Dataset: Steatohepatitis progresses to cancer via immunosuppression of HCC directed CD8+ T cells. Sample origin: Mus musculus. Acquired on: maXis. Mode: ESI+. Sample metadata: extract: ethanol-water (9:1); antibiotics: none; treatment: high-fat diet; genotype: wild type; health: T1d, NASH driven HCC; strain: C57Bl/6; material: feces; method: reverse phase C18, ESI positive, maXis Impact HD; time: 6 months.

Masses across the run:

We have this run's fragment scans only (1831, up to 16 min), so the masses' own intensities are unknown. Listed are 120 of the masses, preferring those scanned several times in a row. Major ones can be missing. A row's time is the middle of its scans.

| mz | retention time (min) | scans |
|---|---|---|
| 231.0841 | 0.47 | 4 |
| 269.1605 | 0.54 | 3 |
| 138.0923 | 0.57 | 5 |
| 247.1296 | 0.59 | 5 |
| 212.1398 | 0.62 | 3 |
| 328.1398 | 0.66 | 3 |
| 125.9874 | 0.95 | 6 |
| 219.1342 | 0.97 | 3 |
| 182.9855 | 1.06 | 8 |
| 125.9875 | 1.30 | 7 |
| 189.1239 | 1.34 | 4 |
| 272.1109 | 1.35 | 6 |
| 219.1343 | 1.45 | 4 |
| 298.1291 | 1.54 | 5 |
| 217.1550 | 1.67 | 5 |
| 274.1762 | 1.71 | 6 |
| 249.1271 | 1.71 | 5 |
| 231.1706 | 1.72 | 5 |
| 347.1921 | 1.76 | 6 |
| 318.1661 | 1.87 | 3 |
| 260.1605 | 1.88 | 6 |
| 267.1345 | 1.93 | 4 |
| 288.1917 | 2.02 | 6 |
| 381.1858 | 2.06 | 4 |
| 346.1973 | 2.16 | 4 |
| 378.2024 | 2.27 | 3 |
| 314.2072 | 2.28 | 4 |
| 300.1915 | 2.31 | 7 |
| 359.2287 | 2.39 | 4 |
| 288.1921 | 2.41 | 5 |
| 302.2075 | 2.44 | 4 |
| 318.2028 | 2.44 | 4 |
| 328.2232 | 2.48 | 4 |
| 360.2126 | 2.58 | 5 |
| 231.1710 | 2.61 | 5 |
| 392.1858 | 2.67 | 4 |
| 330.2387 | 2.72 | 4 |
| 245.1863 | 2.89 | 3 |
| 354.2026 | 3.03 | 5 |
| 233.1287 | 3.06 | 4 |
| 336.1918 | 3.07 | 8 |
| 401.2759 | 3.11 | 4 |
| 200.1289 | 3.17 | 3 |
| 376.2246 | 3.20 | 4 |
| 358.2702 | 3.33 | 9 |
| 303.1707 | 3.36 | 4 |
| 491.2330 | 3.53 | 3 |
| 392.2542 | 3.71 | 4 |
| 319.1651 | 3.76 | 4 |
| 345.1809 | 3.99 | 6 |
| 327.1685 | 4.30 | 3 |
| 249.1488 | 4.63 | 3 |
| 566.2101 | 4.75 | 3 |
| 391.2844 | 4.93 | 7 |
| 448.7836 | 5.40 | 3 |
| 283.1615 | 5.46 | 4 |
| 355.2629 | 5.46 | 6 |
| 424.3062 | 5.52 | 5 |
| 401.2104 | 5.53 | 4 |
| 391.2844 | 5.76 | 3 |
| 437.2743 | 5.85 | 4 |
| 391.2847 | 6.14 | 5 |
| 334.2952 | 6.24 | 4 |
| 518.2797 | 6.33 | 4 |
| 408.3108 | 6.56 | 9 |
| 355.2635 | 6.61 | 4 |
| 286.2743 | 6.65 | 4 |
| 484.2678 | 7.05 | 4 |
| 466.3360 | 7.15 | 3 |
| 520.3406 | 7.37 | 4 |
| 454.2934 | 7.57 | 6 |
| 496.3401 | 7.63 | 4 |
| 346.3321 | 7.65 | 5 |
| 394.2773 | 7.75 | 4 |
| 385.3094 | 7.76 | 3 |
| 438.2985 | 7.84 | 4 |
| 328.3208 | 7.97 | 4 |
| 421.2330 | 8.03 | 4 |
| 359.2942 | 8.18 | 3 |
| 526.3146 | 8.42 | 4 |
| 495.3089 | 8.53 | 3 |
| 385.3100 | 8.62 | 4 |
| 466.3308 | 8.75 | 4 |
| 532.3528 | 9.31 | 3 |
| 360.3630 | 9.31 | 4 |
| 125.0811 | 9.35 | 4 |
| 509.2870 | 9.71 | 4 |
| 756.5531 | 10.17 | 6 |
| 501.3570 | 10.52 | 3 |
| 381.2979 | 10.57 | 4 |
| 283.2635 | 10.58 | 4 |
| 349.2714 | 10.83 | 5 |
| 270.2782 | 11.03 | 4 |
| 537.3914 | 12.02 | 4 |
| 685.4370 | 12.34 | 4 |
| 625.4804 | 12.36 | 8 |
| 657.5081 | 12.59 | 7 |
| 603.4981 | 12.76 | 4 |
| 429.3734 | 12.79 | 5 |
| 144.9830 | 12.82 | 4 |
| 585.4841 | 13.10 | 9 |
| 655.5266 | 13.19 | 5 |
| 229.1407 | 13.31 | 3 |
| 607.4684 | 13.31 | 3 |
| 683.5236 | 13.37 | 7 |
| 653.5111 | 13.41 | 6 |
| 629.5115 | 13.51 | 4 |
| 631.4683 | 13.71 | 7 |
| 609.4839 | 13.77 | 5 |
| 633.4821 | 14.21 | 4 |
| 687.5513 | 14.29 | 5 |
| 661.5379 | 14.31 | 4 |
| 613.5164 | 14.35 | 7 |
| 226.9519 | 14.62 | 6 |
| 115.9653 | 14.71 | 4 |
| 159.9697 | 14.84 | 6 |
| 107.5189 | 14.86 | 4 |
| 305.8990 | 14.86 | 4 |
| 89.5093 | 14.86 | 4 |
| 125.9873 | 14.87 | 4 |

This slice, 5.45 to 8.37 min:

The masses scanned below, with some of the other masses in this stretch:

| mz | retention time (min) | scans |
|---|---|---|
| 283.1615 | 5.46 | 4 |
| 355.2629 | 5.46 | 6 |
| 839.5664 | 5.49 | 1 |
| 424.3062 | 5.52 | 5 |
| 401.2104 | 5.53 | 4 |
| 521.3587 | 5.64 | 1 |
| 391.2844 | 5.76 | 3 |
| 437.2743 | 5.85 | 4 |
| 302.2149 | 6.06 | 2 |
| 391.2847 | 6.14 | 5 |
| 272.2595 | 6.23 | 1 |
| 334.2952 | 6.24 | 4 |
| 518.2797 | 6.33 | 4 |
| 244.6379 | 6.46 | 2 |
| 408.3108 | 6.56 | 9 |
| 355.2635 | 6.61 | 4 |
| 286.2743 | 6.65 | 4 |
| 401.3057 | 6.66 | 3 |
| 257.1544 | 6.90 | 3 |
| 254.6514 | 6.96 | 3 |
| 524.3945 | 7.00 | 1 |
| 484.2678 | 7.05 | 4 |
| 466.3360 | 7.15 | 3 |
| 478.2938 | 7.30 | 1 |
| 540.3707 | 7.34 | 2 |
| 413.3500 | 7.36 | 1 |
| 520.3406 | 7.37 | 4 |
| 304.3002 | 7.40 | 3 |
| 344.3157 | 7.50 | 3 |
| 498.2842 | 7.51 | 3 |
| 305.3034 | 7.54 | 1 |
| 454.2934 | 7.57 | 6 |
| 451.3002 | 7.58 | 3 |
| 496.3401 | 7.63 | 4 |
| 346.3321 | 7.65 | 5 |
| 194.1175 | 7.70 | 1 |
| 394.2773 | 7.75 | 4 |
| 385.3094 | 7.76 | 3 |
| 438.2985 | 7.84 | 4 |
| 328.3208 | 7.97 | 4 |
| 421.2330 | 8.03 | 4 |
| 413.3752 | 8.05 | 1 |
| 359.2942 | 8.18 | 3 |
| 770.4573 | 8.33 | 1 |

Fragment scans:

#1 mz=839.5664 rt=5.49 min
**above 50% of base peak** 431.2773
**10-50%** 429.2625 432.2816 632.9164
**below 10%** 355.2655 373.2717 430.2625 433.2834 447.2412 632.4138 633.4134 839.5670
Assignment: Composition C48H80NaO10+; not identified further.
Annotated peaks:
355.2655 C24H35O2+
431.2773 C33H35+
447.2412 C25H35O7+
839.5670 precursor

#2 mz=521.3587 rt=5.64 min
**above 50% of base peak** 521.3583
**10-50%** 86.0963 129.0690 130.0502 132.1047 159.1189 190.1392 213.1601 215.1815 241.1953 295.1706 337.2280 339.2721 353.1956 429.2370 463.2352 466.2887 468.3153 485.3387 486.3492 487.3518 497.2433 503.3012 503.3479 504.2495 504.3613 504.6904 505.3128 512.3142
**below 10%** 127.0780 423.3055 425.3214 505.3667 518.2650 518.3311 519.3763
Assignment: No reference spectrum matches. No confident formula. Losses from the precursor: 2 H2O to 485.3387. By mass alone: 130.0502 C5H8NO3+, 86.0963 C5H12N+.

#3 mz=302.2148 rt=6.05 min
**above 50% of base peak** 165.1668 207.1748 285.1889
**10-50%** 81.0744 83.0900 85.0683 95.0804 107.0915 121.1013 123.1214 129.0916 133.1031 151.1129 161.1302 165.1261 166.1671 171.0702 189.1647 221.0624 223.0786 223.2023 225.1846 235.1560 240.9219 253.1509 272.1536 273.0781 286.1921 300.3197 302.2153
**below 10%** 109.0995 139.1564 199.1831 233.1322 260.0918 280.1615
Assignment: Ion formula probably C16H32NO2S+. A better scan would help confirm this.

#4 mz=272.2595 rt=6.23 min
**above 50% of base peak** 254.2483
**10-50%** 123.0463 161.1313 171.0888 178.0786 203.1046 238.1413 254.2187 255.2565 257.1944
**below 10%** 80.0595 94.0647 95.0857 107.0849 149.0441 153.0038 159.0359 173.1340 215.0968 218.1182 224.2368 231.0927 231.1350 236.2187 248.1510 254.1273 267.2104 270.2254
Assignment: Composition C16H34NO2+; not identified further.
Annotated peaks:
95.0857 C7H11+
254.2483 C16H32NO+ (loss of H2O)

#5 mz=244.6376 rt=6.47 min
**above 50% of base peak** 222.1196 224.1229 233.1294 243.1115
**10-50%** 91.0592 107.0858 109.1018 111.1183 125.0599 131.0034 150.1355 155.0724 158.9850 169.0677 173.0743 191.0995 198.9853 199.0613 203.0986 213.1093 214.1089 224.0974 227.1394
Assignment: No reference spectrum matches. No confident formula.

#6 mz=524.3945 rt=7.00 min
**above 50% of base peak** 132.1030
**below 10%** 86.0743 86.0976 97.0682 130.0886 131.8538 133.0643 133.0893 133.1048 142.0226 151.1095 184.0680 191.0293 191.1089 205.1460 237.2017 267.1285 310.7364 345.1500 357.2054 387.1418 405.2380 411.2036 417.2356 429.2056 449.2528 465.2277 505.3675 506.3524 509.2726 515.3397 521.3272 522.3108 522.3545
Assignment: Ion formula probably C30H54NO6+.
Annotated peaks:
86.0976 C5H12N+
132.1030 C6H14NO2+
191.1089 C12H15O2+
205.1460 C10H21O4+

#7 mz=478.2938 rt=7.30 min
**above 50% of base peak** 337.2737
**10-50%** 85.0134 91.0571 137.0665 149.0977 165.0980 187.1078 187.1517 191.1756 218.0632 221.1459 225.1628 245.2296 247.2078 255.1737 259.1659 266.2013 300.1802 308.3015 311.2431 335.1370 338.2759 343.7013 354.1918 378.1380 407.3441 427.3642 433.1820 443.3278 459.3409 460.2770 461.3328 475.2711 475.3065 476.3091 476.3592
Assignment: [M+H]+ of LPE 18:2, C23H44NO7P (rule-based lipid annotation).
Annotated peaks:
149.0977 C10H13O+
225.1628 C10H26O3P+
247.2078 C17H27O+
255.1737 C11H28O4P+

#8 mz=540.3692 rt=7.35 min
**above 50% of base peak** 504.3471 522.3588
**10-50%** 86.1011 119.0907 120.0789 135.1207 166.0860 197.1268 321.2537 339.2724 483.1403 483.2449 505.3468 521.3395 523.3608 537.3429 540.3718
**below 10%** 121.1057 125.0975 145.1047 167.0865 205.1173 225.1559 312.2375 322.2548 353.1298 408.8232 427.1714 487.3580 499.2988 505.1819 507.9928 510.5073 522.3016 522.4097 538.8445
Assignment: Composition C33H50NO5+; not identified further.

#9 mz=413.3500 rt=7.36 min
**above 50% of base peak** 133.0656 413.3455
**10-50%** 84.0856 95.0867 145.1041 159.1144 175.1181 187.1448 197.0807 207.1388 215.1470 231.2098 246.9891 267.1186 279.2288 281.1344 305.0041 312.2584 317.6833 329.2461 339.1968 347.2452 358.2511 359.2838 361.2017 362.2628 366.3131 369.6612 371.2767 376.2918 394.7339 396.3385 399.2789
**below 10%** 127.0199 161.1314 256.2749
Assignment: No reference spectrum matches. No confident formula. By mass alone: 95.0867 C7H11+.

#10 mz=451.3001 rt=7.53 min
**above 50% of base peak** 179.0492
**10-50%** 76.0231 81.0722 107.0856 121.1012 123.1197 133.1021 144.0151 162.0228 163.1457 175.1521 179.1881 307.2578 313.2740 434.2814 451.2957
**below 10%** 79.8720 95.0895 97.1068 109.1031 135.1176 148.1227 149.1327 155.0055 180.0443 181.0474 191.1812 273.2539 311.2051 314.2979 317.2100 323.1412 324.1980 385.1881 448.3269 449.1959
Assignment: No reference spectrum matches. No confident formula. By mass alone: 149.1327 C11H17+, 135.1176 C10H15+, 133.1021 C10H13+, 121.1012 C9H13+, 107.0856 C8H11+.

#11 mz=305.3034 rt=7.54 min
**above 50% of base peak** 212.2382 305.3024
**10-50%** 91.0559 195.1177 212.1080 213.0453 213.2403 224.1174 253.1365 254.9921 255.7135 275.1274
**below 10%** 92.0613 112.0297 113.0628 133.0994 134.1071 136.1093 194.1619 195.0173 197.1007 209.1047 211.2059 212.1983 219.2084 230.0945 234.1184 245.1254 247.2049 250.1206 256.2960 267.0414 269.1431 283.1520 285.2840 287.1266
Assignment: Ion formula probably C21H38N+. What was isolated is the M+1 isotope of that ion.

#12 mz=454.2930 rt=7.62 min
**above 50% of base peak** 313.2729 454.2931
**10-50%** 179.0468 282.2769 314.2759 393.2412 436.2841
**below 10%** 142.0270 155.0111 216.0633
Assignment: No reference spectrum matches. Tentative formulas, best first: C23H40N3O6+, score 0.11. Losses from the precursor: H2O to 436.2841.

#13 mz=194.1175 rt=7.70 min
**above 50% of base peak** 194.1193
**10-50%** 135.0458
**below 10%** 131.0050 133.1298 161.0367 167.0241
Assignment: Composition C11H16NO2+; not identified further.
Annotated peaks:
135.0458 C8H7O2+ (loss of C3H9N)
194.1193 precursor

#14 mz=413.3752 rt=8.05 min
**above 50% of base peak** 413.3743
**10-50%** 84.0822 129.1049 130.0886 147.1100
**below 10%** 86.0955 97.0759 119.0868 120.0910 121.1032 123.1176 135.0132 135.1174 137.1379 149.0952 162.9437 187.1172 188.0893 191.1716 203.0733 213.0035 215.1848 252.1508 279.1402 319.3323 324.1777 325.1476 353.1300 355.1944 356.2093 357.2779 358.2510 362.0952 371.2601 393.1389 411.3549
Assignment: Likely formula C24H48N2O3 ([M+H]+, ion C24H49N2O3+).

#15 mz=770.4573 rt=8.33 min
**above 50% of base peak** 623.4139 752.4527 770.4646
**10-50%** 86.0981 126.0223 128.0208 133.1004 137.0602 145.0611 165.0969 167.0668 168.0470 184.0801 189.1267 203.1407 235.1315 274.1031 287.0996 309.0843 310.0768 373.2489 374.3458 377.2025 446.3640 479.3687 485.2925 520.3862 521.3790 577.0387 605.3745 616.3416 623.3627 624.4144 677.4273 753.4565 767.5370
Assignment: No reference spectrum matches. No confident formula. Losses from the precursor: H2O to 752.4527. By mass alone: 145.0611 C5H9N2O3+.

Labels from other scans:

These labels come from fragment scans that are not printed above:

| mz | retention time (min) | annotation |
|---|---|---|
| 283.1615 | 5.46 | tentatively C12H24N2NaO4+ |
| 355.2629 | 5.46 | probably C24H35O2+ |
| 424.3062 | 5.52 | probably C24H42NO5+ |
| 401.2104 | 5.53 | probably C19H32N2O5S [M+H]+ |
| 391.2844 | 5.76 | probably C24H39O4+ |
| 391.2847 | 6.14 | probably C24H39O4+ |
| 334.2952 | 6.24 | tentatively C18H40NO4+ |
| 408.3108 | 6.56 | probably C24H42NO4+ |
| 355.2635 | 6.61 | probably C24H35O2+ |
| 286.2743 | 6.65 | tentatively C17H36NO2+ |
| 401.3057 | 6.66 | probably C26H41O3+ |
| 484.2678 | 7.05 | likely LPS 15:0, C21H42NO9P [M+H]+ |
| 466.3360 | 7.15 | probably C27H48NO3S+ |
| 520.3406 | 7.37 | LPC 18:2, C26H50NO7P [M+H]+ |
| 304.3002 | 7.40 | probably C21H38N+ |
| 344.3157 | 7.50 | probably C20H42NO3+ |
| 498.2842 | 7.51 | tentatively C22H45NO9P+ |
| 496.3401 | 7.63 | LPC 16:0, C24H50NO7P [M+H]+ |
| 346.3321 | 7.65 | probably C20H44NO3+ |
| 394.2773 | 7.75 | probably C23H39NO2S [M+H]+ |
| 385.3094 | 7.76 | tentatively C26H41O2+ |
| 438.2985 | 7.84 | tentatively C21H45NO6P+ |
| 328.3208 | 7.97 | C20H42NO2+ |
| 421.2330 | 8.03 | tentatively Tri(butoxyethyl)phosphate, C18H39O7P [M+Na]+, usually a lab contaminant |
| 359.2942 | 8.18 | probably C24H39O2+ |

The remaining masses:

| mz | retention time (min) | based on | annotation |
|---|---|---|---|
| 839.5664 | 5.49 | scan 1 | C48H80NaO10+ |
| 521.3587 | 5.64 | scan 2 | no label |
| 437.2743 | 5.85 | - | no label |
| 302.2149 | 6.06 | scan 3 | tentatively C16H32NO2S+ |
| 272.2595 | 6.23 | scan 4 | C16H34NO2+ |
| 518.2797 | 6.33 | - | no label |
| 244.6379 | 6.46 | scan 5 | no label |
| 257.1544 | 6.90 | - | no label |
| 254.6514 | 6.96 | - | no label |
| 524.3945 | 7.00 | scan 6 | tentatively C30H54NO6+ |
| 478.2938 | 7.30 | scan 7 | LPE 18:2, C23H44NO7P [M+H]+ |
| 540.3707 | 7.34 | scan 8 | probably C33H50NO5+ |
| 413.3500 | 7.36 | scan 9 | no label |
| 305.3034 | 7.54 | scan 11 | perhaps an isotope peak of C21H38N+ |
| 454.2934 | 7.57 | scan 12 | no label |
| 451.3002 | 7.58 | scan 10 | no label |
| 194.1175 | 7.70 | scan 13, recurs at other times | C11H16NO2+ (perhaps background, or a peak's tail) |
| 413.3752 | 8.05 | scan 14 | probably C24H48N2O3 [M+H]+ |
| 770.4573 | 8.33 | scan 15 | no label |